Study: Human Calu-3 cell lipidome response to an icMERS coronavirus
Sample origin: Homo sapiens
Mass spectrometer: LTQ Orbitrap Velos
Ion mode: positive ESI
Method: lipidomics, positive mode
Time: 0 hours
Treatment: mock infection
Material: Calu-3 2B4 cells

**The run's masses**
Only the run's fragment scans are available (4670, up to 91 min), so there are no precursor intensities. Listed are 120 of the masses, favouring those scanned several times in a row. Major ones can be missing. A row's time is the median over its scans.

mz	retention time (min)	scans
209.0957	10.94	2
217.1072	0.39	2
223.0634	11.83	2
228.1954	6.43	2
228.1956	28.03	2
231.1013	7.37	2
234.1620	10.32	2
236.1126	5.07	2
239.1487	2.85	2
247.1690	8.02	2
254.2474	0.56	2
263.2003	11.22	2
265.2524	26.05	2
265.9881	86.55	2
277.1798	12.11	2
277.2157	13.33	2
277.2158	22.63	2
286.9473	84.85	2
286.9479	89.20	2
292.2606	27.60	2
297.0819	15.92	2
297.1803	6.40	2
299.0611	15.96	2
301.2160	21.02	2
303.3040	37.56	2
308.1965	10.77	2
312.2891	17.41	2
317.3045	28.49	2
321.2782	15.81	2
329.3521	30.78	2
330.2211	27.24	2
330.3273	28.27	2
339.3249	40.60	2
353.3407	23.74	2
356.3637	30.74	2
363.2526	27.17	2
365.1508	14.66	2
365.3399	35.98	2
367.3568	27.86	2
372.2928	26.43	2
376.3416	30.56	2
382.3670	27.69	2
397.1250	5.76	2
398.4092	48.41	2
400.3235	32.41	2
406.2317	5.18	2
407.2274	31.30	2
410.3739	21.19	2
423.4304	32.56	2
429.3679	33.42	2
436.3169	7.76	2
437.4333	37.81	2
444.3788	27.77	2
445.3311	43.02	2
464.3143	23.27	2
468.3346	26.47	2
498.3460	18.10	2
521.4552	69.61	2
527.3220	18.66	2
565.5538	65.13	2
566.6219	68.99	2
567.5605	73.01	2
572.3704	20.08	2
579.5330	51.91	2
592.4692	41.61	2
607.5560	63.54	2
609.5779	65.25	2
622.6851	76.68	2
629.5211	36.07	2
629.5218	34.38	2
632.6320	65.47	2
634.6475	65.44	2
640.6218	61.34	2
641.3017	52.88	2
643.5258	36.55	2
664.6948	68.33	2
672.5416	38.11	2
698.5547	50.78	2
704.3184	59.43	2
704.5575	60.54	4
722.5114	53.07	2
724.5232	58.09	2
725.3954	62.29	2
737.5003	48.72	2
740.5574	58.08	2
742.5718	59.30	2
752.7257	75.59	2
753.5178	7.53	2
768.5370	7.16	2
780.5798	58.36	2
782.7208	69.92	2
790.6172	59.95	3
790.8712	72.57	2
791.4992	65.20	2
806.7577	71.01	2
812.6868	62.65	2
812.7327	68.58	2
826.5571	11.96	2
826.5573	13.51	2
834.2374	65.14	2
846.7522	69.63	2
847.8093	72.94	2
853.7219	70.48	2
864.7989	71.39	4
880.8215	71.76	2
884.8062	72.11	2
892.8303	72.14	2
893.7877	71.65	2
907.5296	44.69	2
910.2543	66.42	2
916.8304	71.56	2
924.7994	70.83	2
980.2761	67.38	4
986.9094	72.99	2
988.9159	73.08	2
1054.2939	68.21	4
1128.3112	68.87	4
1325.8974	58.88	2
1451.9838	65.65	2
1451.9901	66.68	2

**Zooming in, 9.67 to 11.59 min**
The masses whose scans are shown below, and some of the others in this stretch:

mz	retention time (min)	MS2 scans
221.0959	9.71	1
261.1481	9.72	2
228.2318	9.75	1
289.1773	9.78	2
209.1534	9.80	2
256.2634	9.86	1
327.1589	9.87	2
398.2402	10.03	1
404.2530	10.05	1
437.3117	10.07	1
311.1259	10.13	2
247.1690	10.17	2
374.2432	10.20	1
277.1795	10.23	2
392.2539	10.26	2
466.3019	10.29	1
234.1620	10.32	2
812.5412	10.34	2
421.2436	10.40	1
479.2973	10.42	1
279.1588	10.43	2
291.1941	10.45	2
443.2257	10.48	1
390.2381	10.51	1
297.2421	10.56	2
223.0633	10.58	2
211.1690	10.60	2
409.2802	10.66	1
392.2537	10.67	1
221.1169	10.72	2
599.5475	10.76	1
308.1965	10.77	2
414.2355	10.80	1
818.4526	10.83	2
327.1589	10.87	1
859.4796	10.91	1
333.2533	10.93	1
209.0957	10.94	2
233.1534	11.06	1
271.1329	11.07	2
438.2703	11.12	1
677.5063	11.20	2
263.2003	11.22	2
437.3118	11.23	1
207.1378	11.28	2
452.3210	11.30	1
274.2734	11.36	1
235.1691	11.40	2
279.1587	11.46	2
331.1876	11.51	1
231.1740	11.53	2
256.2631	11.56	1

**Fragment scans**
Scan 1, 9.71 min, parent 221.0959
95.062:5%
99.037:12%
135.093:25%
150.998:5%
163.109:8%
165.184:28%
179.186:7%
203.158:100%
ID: Ion formula C16H13O+; adduct and structure open. A better scan would help confirm this. Some main peaks are unassigned, so the spectrum may be mixed.

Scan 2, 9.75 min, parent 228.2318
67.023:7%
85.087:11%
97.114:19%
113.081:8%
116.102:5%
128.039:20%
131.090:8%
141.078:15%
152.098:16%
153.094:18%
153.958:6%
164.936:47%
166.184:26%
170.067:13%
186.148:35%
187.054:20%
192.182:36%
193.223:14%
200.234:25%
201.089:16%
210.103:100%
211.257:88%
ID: Best ion formula, uncertain: C14H30NO+. Some main peaks are unassigned, so the spectrum may be mixed.

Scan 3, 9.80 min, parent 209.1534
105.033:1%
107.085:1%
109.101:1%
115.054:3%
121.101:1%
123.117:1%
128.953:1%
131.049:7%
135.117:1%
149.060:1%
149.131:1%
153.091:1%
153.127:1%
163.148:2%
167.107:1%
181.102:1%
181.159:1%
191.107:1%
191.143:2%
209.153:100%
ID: Likely formula C13H20O2 ([M+H]+, ion C13H21O2+).

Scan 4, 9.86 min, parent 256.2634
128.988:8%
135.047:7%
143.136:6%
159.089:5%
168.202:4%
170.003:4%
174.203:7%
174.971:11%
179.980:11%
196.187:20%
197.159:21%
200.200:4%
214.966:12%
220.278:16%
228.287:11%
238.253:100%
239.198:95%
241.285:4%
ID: Best ion formula, uncertain: C16H34NO+. Some main peaks are unassigned, so the spectrum may be mixed.

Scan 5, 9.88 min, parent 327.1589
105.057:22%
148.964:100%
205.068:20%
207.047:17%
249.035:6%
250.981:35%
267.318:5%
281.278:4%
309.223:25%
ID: Ion formula C20H23O4+; adduct and structure open. A better scan would help confirm this. Some main peaks are unassigned, so the spectrum may be mixed.

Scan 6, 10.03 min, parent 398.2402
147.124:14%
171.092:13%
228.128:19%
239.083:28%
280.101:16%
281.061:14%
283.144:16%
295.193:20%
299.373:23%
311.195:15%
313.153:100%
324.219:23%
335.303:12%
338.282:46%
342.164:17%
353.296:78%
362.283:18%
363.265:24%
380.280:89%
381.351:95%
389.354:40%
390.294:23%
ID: Fragments with one fitting formula: 171.092 C11H11N2+, 147.124 C5H15N4O+.

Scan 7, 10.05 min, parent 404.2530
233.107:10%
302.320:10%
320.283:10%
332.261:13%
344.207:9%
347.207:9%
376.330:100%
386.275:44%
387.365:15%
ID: Best ion formula, uncertain: C22H34N3O4+. A better scan would help confirm this. Some main peaks are unassigned, so the spectrum may be mixed.

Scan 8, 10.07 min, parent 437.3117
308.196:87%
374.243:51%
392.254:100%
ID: Best ion formula, uncertain: C23H41N4O4+.
Peak formulas, by exact mass: 392.254: C21H34N3O4+; 374.243: C21H32N3O3+; 308.196: C16H26N3O3+

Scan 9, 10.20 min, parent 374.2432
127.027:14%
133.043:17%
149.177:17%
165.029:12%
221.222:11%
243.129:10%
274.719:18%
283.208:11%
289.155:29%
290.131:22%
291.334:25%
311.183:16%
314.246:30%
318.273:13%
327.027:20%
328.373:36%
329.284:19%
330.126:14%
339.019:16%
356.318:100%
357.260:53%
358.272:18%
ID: Best ion formula, uncertain: C21H32N3O3+. Another ion of the same compound would help confirm this. Some main peaks are unassigned, so the spectrum may be mixed.

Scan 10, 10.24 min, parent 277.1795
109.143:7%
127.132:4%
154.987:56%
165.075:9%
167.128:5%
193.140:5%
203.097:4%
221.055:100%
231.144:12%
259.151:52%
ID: Ion formula C17H25O3+; adduct and structure open. A better scan would help confirm this. Some main peaks are unassigned, so the spectrum may be mixed.

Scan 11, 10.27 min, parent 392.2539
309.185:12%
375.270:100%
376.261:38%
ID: Ion formula C21H34N3O4+; adduct and structure open. A better scan would help confirm this. Some main peaks are unassigned, so the spectrum may be mixed.

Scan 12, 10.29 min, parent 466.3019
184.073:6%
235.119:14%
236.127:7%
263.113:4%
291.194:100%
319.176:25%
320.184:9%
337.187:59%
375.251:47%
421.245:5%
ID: Unknown.

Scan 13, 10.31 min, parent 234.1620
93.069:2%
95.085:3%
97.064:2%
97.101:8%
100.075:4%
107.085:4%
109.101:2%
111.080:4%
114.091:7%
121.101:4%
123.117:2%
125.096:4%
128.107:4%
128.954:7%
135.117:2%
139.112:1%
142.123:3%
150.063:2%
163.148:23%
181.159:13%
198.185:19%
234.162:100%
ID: Best ion formula, uncertain: C12H25ClNO+. A better scan would help confirm this.
Peak formulas, by exact mass: 234.162: C12H25ClNO+ (precursor); 198.185: C12H24NO+; 142.123: C8H16NO+; 128.107: C7H14NO+; 125.096: C8H13O+; 123.117: C9H15+; 121.101: C9H13+; 114.091: C6H12NO+; 111.080: C7H11O+; 109.101: C8H13+; 107.085: C8H11+; 100.075: C5H10NO+; 97.101: C7H13+; 97.064: C6H9O+; 95.085: C7H11+; 93.069: C7H9+

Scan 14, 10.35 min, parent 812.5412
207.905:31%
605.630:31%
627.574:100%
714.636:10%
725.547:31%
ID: Best ion formula, uncertain: C44H79NO10P+.

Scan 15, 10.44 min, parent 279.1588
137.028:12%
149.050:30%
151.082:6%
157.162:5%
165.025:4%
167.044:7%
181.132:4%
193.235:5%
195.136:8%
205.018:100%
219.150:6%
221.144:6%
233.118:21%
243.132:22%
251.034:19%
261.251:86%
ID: Ion formula C16H23O4+; adduct and structure open. A better scan would help confirm this. Some main peaks are unassigned, so the spectrum may be mixed.

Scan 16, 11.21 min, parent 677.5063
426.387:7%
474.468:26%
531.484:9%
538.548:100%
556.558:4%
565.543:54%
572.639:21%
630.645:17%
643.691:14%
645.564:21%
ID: Likely inorganic or metal-containing ion.

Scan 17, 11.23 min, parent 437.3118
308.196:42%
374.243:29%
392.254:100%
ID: Best ion formula, uncertain: C23H41N4O4+.
Peak formulas, by exact mass: 392.254: C21H34N3O4+; 374.243: C21H32N3O3+; 308.196: C16H26N3O3+

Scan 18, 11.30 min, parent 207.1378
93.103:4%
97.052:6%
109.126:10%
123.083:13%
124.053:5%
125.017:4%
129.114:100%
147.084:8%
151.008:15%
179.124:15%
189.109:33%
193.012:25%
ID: Ion formula C13H19O2+; adduct and structure open. A better scan would help confirm this. Some main peaks are unassigned, so the spectrum may be mixed.

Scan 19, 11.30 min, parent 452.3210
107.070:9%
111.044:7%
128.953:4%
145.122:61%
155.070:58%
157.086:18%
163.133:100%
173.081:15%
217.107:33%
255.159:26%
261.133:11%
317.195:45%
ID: [M+NH4]+ of C22H42O8, probably Bis[2-(2-butoxyethoxy)ethyl] hexandioate, CCCCOCCOCCOC(=O)CCCCC(=O)OCCOCCOCCCC.
Candidates for C22H42O8 [M+NH4]+, with the chance of each: Bis[2-(2-butoxyethoxy)ethyl] hexandioate, CCCCOCCOCCOC(=O)CCCCC(=O)OCCOCCOCCCC (0.72); bis[2-[2-(2-methylpropoxy)ethoxy]ethyl] hexanedioate, CC(C)COCCOCCOC(=O)CCCCC(=O)OCCOCCOCC(C)C (0.07); bis[2-(2-butoxyethoxy)ethyl] 3-methylpentanedioate, CCCCOCCOCCOC(=O)CC(C)CC(=O)OCCOCCOCCCC (0.03); not listed (0.18)
Peak formulas, by exact mass: 217.107: C10H17O5+; 173.081: C8H13O4+; 163.133: C8H19O3+; 157.086: C8H13O3+; 155.070: C8H11O3+; 145.122: C8H17O2+; 111.044: C6H7O2+; 107.070: C4H11O3+

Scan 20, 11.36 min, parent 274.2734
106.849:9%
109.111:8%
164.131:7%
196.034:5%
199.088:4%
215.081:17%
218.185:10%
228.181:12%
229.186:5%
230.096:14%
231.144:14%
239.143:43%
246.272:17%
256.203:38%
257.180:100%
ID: Best ion formula, uncertain: C16H36NO2+. Some main peaks are unassigned, so the spectrum may be mixed.

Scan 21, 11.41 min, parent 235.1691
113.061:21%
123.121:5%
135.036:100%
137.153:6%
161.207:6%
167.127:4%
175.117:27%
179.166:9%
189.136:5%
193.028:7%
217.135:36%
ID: Ion formula C15H23O2+; adduct and structure open. A better scan would help confirm this. Some main peaks are unassigned, so the spectrum may be mixed.

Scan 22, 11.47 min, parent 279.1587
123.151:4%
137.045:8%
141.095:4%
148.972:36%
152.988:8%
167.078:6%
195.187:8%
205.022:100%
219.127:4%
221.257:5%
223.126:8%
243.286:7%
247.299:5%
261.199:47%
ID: Ion formula C16H23O4+; adduct and structure open. A better scan would help confirm this. Some main peaks are unassigned, so the spectrum may be mixed.

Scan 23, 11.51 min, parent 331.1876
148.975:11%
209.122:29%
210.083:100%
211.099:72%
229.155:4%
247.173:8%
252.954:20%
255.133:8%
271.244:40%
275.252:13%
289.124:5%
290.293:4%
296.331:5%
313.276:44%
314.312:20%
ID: Best ion formula, uncertain: C18H28NaO4+. A better scan would help confirm this. Some main peaks are unassigned, so the spectrum may be mixed.

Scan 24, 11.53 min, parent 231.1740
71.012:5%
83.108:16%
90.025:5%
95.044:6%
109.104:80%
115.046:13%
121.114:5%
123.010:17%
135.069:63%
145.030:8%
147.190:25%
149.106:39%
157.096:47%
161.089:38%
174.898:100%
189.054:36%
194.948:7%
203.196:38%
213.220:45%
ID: Ion formula C16H23O+; adduct and structure open. A better scan would help confirm this. Some main peaks are unassigned, so the spectrum may be mixed.

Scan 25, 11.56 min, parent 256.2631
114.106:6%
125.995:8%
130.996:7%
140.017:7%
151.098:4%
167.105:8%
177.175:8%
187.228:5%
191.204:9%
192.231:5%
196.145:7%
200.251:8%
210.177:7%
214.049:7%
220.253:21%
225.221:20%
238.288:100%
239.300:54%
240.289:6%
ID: Best ion formula, uncertain: C16H34NO+. Some main peaks are unassigned, so the spectrum may be mixed.

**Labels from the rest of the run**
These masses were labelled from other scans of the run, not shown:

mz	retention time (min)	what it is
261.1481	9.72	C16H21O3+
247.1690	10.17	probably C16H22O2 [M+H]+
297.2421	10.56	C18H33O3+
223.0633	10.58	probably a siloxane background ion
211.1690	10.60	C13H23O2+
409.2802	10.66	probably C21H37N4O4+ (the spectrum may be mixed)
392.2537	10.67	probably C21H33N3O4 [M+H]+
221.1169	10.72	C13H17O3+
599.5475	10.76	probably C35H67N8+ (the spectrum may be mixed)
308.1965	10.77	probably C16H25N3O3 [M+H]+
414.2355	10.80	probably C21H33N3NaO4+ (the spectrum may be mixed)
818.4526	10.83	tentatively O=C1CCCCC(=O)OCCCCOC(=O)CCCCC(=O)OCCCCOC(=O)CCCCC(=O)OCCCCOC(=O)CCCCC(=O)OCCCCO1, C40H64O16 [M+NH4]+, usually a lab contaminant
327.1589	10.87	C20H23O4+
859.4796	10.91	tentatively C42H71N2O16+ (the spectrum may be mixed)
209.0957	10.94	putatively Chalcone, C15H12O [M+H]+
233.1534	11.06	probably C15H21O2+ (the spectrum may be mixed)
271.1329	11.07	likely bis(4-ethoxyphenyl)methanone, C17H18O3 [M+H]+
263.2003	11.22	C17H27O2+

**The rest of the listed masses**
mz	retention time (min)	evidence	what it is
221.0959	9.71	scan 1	probably C16H13O+ (the spectrum may be mixed)
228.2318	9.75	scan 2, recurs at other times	tentatively C14H30NO+ (the spectrum may be mixed) (perhaps background, or a peak's tail)
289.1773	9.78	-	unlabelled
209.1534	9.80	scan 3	probably C13H20O2 [M+H]+
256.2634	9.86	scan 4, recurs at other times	tentatively C16H34NO+ (the spectrum may be mixed) (perhaps background, or a peak's tail)
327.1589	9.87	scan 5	probably C20H23O4+ (the spectrum may be mixed)
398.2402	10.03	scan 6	unlabelled
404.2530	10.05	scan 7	tentatively C22H34N3O4+ (the spectrum may be mixed)
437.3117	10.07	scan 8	tentatively C23H41N4O4+
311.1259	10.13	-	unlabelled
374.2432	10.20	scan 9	tentatively C21H32N3O3+ (the spectrum may be mixed)
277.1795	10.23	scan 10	probably C17H25O3+ (the spectrum may be mixed)
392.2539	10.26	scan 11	probably C21H34N3O4+ (the spectrum may be mixed)
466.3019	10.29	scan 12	unlabelled
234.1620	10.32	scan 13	tentatively C12H25ClNO+
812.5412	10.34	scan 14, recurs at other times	tentatively C44H79NO10P+ (perhaps background, or a peak's tail)
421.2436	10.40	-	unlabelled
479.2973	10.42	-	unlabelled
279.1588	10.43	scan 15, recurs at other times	probably C16H23O4+ (the spectrum may be mixed) (perhaps background, or a peak's tail)
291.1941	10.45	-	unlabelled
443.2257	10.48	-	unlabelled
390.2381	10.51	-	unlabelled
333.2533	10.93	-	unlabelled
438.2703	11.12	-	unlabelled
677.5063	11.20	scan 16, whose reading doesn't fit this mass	unlabelled
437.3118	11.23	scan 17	tentatively C23H41N4O4+
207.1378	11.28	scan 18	probably C13H19O2+ (the spectrum may be mixed)
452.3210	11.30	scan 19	likely Bis[2-(2-butoxyethoxy)ethyl] hexandioate, C22H42O8 [M+NH4]+, usually a lab contaminant
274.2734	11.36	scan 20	tentatively C16H36NO2+ (the spectrum may be mixed)
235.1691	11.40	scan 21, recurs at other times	probably C15H23O2+ (the spectrum may be mixed) (perhaps background, or a peak's tail)
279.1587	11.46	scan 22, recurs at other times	probably C16H23O4+ (the spectrum may be mixed) (perhaps background, or a peak's tail)
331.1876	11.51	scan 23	tentatively C18H28NaO4+ (the spectrum may be mixed)
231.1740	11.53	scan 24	probably C16H23O+ (the spectrum may be mixed)
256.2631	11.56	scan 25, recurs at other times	tentatively C16H34NO+ (the spectrum may be mixed) (perhaps background, or a peak's tail)